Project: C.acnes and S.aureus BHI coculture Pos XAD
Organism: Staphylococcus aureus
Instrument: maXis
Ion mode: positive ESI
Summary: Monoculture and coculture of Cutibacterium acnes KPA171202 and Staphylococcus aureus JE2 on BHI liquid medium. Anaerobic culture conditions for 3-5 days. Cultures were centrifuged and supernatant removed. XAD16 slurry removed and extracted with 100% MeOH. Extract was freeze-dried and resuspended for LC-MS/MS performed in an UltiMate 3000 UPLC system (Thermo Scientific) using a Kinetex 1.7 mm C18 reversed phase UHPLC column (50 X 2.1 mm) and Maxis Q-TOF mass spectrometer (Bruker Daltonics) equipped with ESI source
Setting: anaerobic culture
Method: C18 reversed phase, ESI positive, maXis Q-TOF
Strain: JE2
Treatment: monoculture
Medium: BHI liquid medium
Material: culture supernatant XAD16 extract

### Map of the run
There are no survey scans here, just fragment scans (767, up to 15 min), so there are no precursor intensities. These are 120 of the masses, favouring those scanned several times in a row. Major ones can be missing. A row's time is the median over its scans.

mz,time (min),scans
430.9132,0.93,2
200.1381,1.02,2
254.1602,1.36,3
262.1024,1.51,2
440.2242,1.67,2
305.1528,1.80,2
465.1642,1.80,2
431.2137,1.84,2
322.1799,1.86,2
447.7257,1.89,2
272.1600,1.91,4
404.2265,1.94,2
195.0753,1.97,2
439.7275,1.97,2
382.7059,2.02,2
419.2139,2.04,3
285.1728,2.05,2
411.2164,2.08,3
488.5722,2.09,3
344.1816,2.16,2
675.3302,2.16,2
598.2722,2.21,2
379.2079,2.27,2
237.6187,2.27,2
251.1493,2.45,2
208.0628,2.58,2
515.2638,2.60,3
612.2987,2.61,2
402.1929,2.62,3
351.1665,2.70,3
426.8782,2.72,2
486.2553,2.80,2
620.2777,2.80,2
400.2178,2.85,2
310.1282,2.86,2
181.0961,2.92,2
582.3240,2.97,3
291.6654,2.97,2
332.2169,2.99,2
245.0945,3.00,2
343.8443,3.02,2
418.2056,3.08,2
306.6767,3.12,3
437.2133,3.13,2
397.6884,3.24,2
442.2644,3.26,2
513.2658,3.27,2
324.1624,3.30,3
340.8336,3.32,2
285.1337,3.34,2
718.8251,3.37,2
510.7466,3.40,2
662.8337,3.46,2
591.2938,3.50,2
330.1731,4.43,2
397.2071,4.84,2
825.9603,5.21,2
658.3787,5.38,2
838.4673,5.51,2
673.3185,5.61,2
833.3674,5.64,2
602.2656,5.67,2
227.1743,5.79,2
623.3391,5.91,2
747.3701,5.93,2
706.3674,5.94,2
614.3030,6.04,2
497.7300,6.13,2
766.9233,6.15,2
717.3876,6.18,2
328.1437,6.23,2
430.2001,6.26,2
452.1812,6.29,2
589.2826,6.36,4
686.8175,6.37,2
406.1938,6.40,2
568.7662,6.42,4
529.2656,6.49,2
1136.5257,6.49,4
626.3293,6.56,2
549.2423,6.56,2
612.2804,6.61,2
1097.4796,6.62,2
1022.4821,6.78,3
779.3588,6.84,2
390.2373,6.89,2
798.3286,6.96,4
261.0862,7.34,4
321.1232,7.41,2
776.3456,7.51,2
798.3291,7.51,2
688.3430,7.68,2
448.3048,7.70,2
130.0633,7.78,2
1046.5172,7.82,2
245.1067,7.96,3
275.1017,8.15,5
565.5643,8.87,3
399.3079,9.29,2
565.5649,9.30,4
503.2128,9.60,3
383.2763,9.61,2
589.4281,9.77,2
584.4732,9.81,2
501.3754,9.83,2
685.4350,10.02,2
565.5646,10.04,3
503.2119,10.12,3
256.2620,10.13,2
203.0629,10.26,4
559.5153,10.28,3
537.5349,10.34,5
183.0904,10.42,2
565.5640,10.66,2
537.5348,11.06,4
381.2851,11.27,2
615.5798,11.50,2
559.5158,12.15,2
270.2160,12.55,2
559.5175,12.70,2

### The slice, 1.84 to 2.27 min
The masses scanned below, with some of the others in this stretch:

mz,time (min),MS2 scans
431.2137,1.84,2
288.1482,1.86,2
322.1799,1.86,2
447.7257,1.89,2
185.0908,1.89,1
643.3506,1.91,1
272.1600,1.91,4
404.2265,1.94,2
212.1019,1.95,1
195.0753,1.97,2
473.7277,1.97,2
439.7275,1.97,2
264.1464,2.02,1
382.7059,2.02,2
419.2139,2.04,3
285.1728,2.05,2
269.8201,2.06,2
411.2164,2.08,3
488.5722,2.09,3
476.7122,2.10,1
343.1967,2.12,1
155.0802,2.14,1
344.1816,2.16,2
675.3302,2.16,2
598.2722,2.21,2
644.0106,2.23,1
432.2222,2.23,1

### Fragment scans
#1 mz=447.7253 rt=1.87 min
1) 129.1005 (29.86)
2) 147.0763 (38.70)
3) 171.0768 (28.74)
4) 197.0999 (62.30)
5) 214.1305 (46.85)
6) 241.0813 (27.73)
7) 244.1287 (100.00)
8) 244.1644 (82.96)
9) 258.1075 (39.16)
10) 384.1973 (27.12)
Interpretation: No formula scored well. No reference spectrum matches.

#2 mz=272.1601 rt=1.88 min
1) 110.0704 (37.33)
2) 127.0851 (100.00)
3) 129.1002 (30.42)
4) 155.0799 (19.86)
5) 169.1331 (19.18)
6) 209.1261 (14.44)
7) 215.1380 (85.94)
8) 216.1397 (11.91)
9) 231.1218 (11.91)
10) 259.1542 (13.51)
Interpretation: Ion formula C12H22N3O4+; adduct and structure open. A better scan would help confirm this.

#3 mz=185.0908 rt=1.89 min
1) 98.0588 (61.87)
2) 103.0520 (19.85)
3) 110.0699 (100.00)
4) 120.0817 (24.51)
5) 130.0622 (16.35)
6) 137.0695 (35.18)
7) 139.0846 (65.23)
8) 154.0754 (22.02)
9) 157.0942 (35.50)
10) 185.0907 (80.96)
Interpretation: Ion formula C8H13N2O3+; adduct and structure open. A better scan would help confirm this.

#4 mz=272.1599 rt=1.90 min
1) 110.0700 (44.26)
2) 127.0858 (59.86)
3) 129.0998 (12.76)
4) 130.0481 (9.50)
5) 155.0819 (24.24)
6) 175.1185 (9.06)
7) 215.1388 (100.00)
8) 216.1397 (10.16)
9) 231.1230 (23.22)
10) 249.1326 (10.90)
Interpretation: C12H22N3O4+; most likely C12H21N3O4 as [M+H]+. No structure assigned.
Candidates for C12H21N3O4 [M+H]+, with the chance of each:
- Gly-Pro-Val, CC(C)C(NC(=O)C1CCCN1C(=O)CN)C(=O)O, p=0.29
- none of these, p=0.71
Peaks:
- 215.1388 = C10H19N2O3+ (loss of C2H3NO)
- 155.0819 = C7H11N2O2+
- 127.0858 = C6H11N2O+
- 110.0700 = C5H8N3+

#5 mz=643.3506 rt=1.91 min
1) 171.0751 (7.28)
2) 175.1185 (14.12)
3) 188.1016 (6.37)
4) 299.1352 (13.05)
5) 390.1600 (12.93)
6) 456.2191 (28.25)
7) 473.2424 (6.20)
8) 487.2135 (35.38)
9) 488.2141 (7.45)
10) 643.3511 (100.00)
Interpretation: Best ion formula, uncertain: C26H47N10O9+.
Peaks:
- 643.3511 = precursor
- 487.2135 = C19H31N6O9+
- 390.1600 = C14H24N5O8+
- 188.1016 = C7H14N3O3+
- 175.1185 = C6H15N4O2+
- 171.0751 = C7H11N2O3+

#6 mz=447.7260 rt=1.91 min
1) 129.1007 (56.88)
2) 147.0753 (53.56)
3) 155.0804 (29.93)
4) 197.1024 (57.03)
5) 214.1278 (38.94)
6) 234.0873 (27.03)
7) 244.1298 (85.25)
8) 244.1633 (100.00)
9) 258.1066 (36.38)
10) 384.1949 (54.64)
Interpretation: Small ions: 147.0753 C5H11N2O3+. No formula scored well. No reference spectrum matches.

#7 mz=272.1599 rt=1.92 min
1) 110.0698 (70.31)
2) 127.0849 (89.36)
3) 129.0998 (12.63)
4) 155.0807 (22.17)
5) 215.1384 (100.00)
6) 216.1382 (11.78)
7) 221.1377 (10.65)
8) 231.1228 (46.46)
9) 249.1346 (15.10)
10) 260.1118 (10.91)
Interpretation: Ion formula C12H22N3O4+; adduct and structure open. A better scan would help confirm this.

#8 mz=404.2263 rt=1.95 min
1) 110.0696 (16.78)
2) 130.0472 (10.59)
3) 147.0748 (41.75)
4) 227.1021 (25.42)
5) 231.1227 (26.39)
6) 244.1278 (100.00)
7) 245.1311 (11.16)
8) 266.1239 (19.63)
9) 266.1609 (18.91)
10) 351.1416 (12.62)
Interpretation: No formula scored well. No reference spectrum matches.

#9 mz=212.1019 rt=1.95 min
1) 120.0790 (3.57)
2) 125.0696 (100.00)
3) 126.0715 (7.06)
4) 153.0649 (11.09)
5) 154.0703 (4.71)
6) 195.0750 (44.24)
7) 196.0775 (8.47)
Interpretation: Best ion formula, uncertain: C9H14N3O3+. Another ion of the same compound would help confirm this.
Peaks:
- 195.0750 = C9H11N2O3+ (loss of NH3)
- 153.0649 = C7H9N2O2+ (loss of C2H5NO)
- 125.0696 = C6H9N2O+ (loss of C3H5NO2)

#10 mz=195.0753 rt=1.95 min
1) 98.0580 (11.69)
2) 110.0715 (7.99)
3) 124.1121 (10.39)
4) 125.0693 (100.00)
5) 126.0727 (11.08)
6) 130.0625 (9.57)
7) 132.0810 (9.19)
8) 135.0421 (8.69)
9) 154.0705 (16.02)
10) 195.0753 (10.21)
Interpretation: Best ion formula, uncertain: C9H11N2O3+. A better scan would help confirm this. Some main peaks are unassigned, so the spectrum may be mixed.

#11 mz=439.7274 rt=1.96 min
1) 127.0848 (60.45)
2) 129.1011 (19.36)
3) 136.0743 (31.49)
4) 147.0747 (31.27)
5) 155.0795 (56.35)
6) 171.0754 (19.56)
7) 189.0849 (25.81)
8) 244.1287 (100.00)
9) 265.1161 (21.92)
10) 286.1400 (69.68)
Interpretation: Small ions: 171.0754 C7H11N2O3+. No formula scored well. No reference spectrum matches.

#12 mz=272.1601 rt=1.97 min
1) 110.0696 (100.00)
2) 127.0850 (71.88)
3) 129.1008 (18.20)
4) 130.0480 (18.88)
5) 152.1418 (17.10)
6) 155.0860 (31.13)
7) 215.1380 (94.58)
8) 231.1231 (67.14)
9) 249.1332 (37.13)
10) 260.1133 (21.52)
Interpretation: Best ion formula, uncertain: C12H22N3O4+. A better scan would help confirm this.

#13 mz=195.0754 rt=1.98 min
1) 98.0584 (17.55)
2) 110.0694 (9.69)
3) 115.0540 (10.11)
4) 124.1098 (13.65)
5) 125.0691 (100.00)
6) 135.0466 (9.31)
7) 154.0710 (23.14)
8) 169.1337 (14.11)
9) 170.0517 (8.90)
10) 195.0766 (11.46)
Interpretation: Ion formula C9H11N2O3+; adduct and structure open. A better scan would help confirm this. Some main peaks are unassigned, so the spectrum may be mixed.

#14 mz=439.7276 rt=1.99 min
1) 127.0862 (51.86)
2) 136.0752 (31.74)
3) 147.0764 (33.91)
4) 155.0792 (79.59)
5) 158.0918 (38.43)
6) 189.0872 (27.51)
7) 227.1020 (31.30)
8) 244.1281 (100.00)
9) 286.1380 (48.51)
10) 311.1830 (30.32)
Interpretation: No formula scored well. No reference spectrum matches.

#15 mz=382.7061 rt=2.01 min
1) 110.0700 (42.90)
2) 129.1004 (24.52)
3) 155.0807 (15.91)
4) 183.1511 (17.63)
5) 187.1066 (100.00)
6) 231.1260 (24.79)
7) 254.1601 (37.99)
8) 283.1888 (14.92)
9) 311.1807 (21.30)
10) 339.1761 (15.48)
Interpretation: No formula scored well. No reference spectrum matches.

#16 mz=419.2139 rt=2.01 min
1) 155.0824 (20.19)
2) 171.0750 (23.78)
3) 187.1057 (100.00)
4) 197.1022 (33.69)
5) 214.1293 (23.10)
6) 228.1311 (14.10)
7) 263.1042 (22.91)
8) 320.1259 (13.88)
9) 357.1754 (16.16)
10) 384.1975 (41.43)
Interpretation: No formula scored well. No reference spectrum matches.

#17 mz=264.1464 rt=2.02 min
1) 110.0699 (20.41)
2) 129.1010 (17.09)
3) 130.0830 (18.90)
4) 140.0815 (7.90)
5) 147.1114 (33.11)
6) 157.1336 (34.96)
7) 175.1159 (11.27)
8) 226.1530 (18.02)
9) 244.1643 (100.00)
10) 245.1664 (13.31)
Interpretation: Small ions: 157.1336 C8H17N2O+, 147.1114 C6H15N2O2+. No formula scored well. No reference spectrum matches.

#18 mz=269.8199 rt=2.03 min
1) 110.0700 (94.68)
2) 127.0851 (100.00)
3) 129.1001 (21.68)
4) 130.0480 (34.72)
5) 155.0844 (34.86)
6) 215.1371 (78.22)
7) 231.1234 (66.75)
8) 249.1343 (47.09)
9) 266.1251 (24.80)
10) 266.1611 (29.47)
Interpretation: No formula scored well. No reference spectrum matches.

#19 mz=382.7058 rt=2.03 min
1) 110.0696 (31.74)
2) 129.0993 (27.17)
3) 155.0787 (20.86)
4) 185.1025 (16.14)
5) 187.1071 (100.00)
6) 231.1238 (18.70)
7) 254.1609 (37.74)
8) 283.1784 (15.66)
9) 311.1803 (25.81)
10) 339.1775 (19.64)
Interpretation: No formula scored well. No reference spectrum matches.

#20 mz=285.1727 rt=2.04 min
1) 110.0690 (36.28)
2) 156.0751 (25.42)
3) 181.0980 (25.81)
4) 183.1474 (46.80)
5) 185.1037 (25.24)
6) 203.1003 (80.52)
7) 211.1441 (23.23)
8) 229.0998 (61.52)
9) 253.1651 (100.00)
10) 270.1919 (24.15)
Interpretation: No formula scored well. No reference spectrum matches.

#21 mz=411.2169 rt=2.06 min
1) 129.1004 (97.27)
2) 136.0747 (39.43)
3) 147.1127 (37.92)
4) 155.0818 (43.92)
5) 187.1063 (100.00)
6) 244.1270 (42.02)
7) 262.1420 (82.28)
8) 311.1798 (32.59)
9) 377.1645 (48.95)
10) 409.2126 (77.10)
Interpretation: No formula scored well. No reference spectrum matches.

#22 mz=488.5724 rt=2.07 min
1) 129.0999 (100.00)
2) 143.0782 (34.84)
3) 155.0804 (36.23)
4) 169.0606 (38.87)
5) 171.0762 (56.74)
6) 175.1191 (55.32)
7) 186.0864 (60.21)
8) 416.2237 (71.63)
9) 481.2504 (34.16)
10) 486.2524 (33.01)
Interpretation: No formula scored well. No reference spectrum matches.

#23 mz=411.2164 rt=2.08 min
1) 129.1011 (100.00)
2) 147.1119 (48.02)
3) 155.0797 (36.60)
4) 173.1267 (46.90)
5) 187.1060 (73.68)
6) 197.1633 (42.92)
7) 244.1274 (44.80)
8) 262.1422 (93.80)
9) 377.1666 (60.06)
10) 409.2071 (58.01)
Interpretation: Small ions: 147.1119 C6H15N2O2+. No formula scored well. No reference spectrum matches.

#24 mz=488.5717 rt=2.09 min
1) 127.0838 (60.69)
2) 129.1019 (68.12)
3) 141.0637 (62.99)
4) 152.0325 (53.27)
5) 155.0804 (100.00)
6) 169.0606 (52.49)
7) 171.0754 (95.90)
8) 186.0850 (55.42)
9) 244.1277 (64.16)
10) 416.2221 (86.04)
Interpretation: Small ions: 171.0754 C7H11N2O3+. No formula scored well. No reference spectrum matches.

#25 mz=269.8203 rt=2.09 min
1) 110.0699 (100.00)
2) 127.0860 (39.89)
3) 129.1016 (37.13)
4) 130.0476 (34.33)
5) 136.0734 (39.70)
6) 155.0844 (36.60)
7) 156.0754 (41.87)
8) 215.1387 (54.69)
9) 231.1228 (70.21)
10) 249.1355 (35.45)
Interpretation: No formula scored well. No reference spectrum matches.

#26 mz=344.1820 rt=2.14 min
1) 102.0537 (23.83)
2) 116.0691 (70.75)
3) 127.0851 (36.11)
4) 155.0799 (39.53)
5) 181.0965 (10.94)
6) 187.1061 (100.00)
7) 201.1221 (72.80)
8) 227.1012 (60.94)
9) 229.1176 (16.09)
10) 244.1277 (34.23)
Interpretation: Best ion formula, uncertain: C15H26N3O6+.
Peaks:
- 244.1277 = C10H18N3O4+
- 229.1176 = C10H17N2O4+
- 227.1012 = C10H15N2O4+
- 201.1221 = C9H17N2O3+
- 187.1061 = C8H15N2O3+
- 181.0965 = C9H13N2O2+
- 102.0537 = C4H8NO2+

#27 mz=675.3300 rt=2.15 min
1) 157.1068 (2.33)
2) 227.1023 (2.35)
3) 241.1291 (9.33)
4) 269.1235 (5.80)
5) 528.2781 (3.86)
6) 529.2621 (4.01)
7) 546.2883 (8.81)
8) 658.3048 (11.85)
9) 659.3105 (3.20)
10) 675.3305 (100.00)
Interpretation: C27H47N8O12+; most likely C27H46N8O12 as [M+H]+. No structure assigned. Class: Polypeptides.
Candidates for C27H46N8O12 [M+H]+, with the chance of each:
- CC(C)CC(NC(=O)C(CCC(=O)O)NC(=O)C(N)CCCN=C(N)N)C(=O)NC(CCC(=O)O)C(=O)NC(CCC(=O)O)C(=O)O, p=0.16
- CCC(C)C(NC(=O)C(CCC(=O)O)NC(=O)C(N)CCCNC(=N)N)C(=O)NC(CCC(=O)O)C(=O)NC(CCC(=O)O)C(=O)O (in silico), p=0.05
- none of these, p=0.79
Peaks:
- 675.3305 = precursor
- 658.3048 = C27H44N7O12+ (loss of NH3)
- 241.1291 = C10H17N4O3+

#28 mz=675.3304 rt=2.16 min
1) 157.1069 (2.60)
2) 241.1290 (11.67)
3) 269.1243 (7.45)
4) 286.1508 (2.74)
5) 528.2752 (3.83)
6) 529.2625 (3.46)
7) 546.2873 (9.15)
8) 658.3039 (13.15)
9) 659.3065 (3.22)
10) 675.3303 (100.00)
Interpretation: C27H47N8O12+; most likely C27H46N8O12 as [M+H]+. No structure assigned. Class: Polypeptides.
Candidates for C27H46N8O12 [M+H]+, with the chance of each:
- CC(C)CC(NC(=O)C(CCC(=O)O)NC(=O)C(N)CCCN=C(N)N)C(=O)NC(CCC(=O)O)C(=O)NC(CCC(=O)O)C(=O)O, p=0.16
- CCC(C)C(NC(=O)C(CCC(=O)O)NC(=O)C(N)CCCNC(=N)N)C(=O)NC(CCC(=O)O)C(=O)NC(CCC(=O)O)C(=O)O (in silico), p=0.05
- none of these, p=0.79
Peaks:
- 675.3303 = precursor
- 658.3039 = C27H44N7O12+ (loss of NH3)
- 546.2873 = C22H40N7O9+
- 286.1508 = C11H20N5O4+
- 241.1290 = C10H17N4O3+
- 157.1069 = C6H13N4O+

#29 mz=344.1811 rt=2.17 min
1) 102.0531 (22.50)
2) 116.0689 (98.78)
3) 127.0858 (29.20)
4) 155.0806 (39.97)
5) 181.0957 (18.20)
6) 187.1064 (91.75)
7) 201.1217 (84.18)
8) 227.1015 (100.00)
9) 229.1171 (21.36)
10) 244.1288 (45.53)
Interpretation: Best ion formula, uncertain: C15H26N3O6+.
Peaks:
- 244.1288 = C10H18N3O4+
- 229.1171 = C10H17N2O4+
- 227.1015 = C10H15N2O4+
- 201.1217 = C9H17N2O3+
- 187.1064 = C8H15N2O3+
- 181.0957 = C9H13N2O2+
- 155.0806 = C7H11N2O2+
- 127.0858 = C6H11N2O+

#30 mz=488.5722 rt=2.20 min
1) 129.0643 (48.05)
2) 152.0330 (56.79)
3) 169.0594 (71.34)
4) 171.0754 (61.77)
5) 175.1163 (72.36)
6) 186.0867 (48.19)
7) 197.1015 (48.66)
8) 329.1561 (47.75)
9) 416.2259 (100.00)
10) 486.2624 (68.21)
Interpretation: Small ions: 171.0754 C7H11N2O3+. No formula scored well. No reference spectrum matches.

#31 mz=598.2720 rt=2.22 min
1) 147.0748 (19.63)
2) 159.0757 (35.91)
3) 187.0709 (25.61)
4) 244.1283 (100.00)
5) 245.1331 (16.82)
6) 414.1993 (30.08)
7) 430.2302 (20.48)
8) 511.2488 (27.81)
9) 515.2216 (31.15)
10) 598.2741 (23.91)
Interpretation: Small ions: 159.0757 C6H11N2O3+. No formula scored well. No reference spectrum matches.

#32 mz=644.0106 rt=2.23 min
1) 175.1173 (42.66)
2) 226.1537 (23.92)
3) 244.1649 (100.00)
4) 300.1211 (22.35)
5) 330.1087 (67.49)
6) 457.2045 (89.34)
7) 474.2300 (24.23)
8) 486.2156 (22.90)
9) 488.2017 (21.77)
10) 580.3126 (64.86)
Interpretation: No formula scored well. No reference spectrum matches.

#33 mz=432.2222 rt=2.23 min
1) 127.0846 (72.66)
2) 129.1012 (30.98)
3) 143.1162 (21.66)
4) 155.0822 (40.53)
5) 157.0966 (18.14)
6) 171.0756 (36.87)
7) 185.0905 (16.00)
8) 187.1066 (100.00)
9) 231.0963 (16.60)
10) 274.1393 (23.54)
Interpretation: Small ions: 171.0756 C7H11N2O3+. No formula scored well. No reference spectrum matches.

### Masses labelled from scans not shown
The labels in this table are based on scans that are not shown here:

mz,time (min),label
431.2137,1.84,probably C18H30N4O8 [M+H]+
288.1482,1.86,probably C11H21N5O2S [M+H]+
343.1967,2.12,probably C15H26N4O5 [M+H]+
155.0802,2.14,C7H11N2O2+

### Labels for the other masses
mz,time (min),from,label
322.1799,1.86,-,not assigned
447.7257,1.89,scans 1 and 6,not assigned
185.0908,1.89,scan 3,probably C8H13N2O3+
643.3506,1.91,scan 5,tentatively C26H47N10O9+
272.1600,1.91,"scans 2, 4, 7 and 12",probably C12H21N3O4 [M+H]+
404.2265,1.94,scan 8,not assigned
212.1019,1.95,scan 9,tentatively C9H14N3O3+
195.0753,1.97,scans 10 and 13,tentatively C9H11N2O3+ (the spectrum may be mixed)
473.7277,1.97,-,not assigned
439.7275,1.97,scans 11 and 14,not assigned
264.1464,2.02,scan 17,not assigned
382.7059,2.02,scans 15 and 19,not assigned
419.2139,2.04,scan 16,not assigned
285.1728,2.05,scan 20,not assigned
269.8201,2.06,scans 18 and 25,not assigned
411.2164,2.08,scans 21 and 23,not assigned
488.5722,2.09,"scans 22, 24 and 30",not assigned
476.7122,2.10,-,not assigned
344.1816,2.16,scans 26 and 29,tentatively C15H26N3O6+
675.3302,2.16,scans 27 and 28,probably C27H46N8O12 [M+H]+
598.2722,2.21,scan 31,not assigned
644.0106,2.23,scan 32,not assigned
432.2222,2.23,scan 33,not assigned